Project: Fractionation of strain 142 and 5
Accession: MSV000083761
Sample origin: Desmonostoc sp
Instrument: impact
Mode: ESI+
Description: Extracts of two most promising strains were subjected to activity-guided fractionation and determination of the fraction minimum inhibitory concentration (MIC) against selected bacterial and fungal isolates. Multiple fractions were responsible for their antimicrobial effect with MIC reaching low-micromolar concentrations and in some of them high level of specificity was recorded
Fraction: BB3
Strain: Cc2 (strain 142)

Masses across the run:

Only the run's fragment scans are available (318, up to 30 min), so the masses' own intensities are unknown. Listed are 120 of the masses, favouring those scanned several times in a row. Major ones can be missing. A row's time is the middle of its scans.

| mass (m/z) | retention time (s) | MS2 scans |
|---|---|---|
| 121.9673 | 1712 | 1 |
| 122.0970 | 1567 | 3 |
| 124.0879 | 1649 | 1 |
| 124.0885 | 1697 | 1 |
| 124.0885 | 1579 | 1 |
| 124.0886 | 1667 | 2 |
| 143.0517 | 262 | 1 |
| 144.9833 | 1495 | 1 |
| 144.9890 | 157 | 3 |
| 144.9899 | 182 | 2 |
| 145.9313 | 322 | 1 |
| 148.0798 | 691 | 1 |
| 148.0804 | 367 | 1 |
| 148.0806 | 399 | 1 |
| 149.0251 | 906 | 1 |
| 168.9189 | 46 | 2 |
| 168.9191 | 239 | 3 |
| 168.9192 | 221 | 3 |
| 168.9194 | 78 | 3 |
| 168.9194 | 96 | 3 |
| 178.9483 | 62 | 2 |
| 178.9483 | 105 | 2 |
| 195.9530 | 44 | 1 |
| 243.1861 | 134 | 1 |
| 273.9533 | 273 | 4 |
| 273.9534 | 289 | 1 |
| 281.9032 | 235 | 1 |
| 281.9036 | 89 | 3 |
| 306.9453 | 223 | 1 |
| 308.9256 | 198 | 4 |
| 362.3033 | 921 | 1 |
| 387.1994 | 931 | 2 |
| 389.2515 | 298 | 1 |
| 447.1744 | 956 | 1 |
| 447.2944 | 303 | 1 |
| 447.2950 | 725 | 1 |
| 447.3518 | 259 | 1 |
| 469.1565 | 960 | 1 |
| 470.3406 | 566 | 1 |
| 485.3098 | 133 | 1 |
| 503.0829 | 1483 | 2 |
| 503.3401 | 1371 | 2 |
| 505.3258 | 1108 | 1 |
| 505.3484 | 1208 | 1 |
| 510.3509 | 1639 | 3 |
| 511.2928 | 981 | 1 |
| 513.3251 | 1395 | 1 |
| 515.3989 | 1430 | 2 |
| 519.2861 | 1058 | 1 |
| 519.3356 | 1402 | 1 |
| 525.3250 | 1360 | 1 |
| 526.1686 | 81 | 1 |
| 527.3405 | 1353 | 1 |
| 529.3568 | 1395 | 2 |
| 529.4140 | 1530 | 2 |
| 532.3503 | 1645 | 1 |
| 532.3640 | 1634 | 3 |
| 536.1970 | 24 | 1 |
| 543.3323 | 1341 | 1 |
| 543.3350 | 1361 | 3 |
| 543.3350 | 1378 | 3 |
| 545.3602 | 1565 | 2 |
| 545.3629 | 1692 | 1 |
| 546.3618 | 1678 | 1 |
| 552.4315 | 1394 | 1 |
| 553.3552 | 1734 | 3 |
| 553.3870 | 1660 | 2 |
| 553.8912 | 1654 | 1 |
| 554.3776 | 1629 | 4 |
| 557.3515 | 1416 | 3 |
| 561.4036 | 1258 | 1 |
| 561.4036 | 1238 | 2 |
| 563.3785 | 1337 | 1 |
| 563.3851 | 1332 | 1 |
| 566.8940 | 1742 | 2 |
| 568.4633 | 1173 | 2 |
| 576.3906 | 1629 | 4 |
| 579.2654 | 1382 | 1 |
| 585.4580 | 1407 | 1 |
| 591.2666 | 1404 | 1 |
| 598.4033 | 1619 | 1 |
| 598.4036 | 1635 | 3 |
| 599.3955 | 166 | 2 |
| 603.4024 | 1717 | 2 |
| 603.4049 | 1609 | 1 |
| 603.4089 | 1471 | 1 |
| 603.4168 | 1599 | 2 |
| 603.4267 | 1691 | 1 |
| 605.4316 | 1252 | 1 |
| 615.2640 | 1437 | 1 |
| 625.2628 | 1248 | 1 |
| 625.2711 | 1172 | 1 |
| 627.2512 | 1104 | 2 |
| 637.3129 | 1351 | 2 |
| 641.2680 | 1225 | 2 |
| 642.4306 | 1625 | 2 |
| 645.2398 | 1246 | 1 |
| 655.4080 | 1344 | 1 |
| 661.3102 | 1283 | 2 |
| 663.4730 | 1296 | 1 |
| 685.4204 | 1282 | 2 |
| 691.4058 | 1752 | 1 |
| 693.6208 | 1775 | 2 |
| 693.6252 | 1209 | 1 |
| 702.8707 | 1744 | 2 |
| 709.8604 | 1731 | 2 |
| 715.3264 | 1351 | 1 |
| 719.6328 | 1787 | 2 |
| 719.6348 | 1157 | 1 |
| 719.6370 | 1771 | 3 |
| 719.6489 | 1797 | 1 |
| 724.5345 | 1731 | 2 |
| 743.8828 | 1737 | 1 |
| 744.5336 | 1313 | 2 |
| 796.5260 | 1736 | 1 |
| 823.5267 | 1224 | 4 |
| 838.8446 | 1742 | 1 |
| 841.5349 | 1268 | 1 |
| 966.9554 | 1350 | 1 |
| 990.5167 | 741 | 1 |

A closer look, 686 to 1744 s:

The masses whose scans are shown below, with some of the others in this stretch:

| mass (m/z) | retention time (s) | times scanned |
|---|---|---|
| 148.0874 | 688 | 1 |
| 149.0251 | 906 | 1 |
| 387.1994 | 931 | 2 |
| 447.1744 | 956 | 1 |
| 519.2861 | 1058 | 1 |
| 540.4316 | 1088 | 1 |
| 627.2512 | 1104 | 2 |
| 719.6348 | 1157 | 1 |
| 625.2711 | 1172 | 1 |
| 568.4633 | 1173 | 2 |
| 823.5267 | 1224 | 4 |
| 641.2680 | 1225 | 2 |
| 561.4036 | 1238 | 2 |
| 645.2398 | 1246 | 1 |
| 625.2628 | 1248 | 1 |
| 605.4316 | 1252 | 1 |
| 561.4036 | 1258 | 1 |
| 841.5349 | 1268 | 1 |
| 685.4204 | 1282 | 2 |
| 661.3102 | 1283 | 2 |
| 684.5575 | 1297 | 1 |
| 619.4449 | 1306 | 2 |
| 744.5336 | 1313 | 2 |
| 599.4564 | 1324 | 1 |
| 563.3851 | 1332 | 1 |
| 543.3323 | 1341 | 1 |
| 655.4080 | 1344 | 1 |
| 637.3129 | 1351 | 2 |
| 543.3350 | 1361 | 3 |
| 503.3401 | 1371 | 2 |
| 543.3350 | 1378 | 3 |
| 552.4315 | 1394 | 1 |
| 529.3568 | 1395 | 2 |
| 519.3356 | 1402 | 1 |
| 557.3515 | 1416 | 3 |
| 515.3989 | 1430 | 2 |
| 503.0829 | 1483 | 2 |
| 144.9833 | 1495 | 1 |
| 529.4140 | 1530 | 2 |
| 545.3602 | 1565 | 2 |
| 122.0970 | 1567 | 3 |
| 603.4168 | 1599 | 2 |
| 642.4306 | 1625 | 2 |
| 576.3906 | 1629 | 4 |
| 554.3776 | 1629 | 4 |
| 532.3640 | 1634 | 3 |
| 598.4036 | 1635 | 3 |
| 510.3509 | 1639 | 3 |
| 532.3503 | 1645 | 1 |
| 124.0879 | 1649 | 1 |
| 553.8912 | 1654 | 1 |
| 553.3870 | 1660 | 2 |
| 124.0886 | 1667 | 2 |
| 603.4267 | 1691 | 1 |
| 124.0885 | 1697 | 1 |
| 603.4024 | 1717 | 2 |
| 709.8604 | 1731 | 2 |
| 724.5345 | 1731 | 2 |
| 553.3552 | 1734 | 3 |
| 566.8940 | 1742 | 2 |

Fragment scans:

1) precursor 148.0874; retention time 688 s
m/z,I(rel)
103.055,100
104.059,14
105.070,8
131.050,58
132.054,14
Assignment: Candidate ion formulas, none certain: C8H10N3+ 0.82. If right, neutral C8H9N3, [M+H]+.

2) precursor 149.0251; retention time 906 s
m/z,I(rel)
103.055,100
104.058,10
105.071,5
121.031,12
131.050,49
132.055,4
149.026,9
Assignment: Best ion formula, uncertain: C8H5O3+. Much of the strong signal is not assigned to this ion.

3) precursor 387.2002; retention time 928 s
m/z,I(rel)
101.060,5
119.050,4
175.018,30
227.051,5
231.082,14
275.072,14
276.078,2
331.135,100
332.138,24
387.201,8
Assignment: Best ion formula, uncertain: C19H32O6P+.
Candidates for C19H31O6P [M+H]+, with the chance of each:
- CC(C)(C)c1ccc(OP2(=O)OCC(CO)(CO)CO2)c(C(C)(C)C)c1 (in silico), p=18%
- none of these, p=82%
Fragment ions:
- 387.201 precursor
- 331.135 C15H24O6P+ loss of C4H8
- 275.072 C11H16O6P+ loss of C8H16
- 231.082 C10H16O4P+ loss of C9H16O2
- 119.050 C8H7O+
- 101.060 C5H9O2+

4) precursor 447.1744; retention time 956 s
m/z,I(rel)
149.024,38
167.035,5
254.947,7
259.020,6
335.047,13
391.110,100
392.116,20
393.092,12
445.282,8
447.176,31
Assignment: Candidate ion formulas, none certain: C27H28O4P+ 0.68. If right, neutral C27H27O4P, [M+H]+. Assuming C27H28O4P+: fragment formulas: 391.110 C23H20O4P+, 335.047 C19H12O4P+, 259.020 C13H8O4P+. Mass differences fit C4H8 to 391.110.

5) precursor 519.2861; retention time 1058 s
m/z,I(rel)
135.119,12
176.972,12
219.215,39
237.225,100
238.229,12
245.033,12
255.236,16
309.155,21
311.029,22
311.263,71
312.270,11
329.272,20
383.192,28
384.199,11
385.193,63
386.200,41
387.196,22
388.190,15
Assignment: No annotation.

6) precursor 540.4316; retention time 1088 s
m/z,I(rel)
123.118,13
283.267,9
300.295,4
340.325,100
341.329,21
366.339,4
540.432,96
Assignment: C31H58NO6+; most likely C31H57NO6 as [M+H]+. No structure assigned.
Candidates for C31H57NO6 [M+H]+, with the chance of each:
- CCCCCCCCCCCCCCCC(=O)OCCN1C(C)(C)CC(OC(=O)CCC(=O)O)CC1(C)C (in silico), p=23%
- none of these, p=77%
Fragment ions:
- 540.432 precursor
- 366.339 C23H44NO2+ loss of C8H14O4
- 340.325 C21H42NO2+
- 300.295 C18H38NO2+
- 283.267 C18H35O2+
- 123.118 C9H15+

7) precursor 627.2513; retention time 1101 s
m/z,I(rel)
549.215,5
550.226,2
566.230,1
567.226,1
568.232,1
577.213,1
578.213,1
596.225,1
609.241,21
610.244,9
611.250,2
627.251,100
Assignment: Candidate ion formulas, none certain: C34H35N4O8+ 0.16. Mass differences fit H2O to 609.241.

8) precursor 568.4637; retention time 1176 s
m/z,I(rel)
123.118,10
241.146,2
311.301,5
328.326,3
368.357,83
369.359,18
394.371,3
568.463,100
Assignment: C33H62NO6+; most likely C33H61NO6 as [M+H]+. No structure assigned.
Candidates for C33H61NO6 [M+H]+, with the chance of each:
- CCCCCCCCCCCCCCCCCC(=O)OCCN1C(C)(C)CC(OC(=O)CCC(=O)O)CC1(C)C (in silico), p=21%
- none of these, p=79%
Fragment ions:
- 568.463 precursor
- 394.371 C25H48NO2+ loss of C8H14O4
- 368.357 C23H46NO2+
- 123.118 C9H15+

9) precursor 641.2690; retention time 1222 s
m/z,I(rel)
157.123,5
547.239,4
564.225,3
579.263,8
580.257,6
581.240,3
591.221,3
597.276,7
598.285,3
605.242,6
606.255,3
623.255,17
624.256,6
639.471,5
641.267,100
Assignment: Candidate ion formulas, none certain: C34H41O12+ 0.55. If right, neutral C34H40O12, [M+H]+. Assuming C34H41O12+: assigned product ions: 623.255 C34H39O11+, 605.242 C34H37O10+, 597.276 C33H41O10+, 591.221 C33H35O10+, 581.240 C32H37O10+, 579.263 C33H39O9+, 547.239 C32H35O8+, 157.123 C9H17O2+. Mass differences fit H2O to 623.255, CO2 to 597.276.

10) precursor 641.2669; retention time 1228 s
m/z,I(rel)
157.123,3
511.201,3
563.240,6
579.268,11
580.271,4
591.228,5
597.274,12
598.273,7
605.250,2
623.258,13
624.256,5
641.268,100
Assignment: Mass differences fit H2O to 623.258, 2 H2O to 605.250, CO2 to 597.274.

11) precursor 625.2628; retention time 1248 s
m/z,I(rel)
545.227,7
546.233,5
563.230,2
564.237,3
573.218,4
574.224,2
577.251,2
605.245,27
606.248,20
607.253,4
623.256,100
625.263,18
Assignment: Candidate ion formulas, none certain: C29H41N2O13+ 0.15.

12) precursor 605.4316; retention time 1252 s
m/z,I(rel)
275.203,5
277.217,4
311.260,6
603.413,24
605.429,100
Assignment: Best ion formula, uncertain: C30H62NaO10+. A better scan would help confirm this.

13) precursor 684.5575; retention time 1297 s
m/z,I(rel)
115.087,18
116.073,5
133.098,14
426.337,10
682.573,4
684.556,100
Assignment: Unknown.

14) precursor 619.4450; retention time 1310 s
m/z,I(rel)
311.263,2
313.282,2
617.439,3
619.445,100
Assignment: The ion is C31H64NaO10+. A better scan would help confirm this.

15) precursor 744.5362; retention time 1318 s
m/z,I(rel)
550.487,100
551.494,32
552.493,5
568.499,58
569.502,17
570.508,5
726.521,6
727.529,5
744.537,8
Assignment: Candidate ion formulas, none certain: C44H75NO6P+ 0.12. Mass differences fit C6H8O6 to 568.499.

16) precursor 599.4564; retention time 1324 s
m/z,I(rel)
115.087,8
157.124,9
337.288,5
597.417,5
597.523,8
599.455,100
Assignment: Best ion formula, uncertain: C32H64NaO8+. This ion alone may not settle the call.

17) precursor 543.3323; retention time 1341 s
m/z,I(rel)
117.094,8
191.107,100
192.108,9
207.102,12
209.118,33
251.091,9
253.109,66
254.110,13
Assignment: Candidate ion formulas, none certain: C25H52O10P+ 0.14; C32H47O7+ 0.10.

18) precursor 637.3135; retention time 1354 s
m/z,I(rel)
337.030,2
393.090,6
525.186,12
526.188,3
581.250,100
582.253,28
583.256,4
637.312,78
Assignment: Candidate ion formulas, none certain: C27H50NaO15+ 0.09. Mass differences fit C4H8 to 581.250.

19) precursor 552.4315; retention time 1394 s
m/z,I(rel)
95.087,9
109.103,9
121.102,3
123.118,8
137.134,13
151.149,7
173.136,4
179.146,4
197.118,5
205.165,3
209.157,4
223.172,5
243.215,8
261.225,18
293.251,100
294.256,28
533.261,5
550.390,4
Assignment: Candidate ion formulas, none certain: C32H58NO6+ 0.53. Assuming C32H58NO6+: fragments: 293.251 C19H33O2+, 261.225 C18H29O+, 243.215 C18H27+, 223.172 C14H23O2+, 209.157 C13H21O2+, 197.118 C11H17O3+, 179.146 C12H19O+, 151.149 C11H19+, 137.134 C10H17+, 123.118 C9H15+, 109.103 C8H13+, 95.087 C7H11+.

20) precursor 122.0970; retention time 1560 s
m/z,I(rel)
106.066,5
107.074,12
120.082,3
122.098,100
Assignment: [M+H]+ of C8H11N; a weak lead is N,N-Dimethylaniline, CN(C)c1ccccc1 or something close to it.
Candidates for C8H11N [M+H]+, with the chance of each:
- N,N-Dimethylaniline, CN(C)c1ccccc1, p=38%
- 2,4,6-Trimethylpyridine, Cc1cc(C)nc(C)c1, p=5%
- none of these, p=57%
Fragment ions:
- 122.098 precursor
- 106.066 C7H8N+ loss of CH4

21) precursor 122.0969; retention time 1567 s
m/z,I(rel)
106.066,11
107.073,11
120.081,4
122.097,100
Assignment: [M+H]+ of C8H11N; a weak lead is N,N-Dimethylaniline, CN(C)c1ccccc1 or something close to it. Class: Pyridines and derivatives.
Candidates for C8H11N [M+H]+, with the chance of each:
- N,N-Dimethylaniline, CN(C)c1ccccc1, p=38%
- 2,4,6-Trimethylpyridine, Cc1cc(C)nc(C)c1, p=5%
- none of these, p=57%
Fragment ions:
- 122.097 precursor
- 106.066 C7H8N+ loss of CH4

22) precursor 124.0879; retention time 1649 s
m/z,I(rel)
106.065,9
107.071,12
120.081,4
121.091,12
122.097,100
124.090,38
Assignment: Best ion formula, uncertain: C6H10N3+. This spectrum alone may not be enough to confirm it.

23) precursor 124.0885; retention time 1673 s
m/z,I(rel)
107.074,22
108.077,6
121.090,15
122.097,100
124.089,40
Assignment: Best ion formula, uncertain: C6H10N3+.

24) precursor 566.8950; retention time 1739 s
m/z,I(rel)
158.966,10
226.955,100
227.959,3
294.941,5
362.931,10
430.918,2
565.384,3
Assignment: Likely inorganic or metal-containing ion.

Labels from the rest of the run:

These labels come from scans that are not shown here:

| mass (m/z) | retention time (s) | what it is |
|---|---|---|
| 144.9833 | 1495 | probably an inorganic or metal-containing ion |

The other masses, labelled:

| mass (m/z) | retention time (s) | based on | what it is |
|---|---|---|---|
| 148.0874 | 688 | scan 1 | no label |
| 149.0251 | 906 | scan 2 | tentatively C8H5O3+ (the spectrum may be mixed) |
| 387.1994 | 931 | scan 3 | tentatively C19H32O6P+ |
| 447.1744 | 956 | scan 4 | no label |
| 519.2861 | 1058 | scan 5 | no label |
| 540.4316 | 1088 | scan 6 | probably C31H57NO6 [M+H]+ |
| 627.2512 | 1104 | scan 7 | no label |
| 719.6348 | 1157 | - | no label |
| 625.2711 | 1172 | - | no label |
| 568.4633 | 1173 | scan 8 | probably C33H61NO6 [M+H]+ |
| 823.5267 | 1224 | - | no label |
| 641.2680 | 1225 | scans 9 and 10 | no label |
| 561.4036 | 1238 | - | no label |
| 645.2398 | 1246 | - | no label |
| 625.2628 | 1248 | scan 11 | no label |
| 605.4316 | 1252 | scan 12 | tentatively C30H62NaO10+ |
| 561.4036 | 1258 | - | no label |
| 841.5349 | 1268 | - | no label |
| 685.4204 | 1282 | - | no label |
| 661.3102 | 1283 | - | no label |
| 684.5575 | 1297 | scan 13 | no label |
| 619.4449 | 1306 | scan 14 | probably C31H64NaO10+ |
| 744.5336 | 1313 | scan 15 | no label |
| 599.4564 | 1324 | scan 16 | tentatively C32H64NaO8+ |
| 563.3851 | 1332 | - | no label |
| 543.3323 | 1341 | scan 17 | no label |
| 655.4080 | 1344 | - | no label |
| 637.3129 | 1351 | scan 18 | no label |
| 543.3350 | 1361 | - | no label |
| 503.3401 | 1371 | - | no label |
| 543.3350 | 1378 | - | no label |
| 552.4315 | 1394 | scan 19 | no label |
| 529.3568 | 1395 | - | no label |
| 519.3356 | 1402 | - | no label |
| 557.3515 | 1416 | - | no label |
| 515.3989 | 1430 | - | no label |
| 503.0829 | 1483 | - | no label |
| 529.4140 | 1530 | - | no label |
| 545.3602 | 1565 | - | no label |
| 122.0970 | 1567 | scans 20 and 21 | tentatively N,N-Dimethylaniline or an isomer, C8H11N [M+H]+, usually a lab contaminant |
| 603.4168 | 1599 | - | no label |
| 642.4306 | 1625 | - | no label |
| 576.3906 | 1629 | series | probably a PEG-type polymer or detergent, in a series with steps of C2H4O |
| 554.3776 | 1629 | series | probably a PEG-type polymer or detergent, in a series with steps of C2H4O |
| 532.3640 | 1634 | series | probably a PEG-type polymer or detergent, in a series with steps of C2H4O |
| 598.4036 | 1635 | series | probably a PEG-type polymer or detergent, in a series with steps of C2H4O |
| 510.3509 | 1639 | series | probably a PEG-type polymer or detergent, in a series with steps of C2H4O |
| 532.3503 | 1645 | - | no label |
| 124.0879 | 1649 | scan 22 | tentatively C6H10N3+ |
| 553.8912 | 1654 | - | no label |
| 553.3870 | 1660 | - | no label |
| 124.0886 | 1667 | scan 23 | tentatively C6H10N3+ |
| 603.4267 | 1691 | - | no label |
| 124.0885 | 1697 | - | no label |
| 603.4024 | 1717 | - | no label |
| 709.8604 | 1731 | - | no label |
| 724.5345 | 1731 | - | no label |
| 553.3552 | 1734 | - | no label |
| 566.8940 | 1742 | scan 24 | probably an inorganic or metal-containing ion |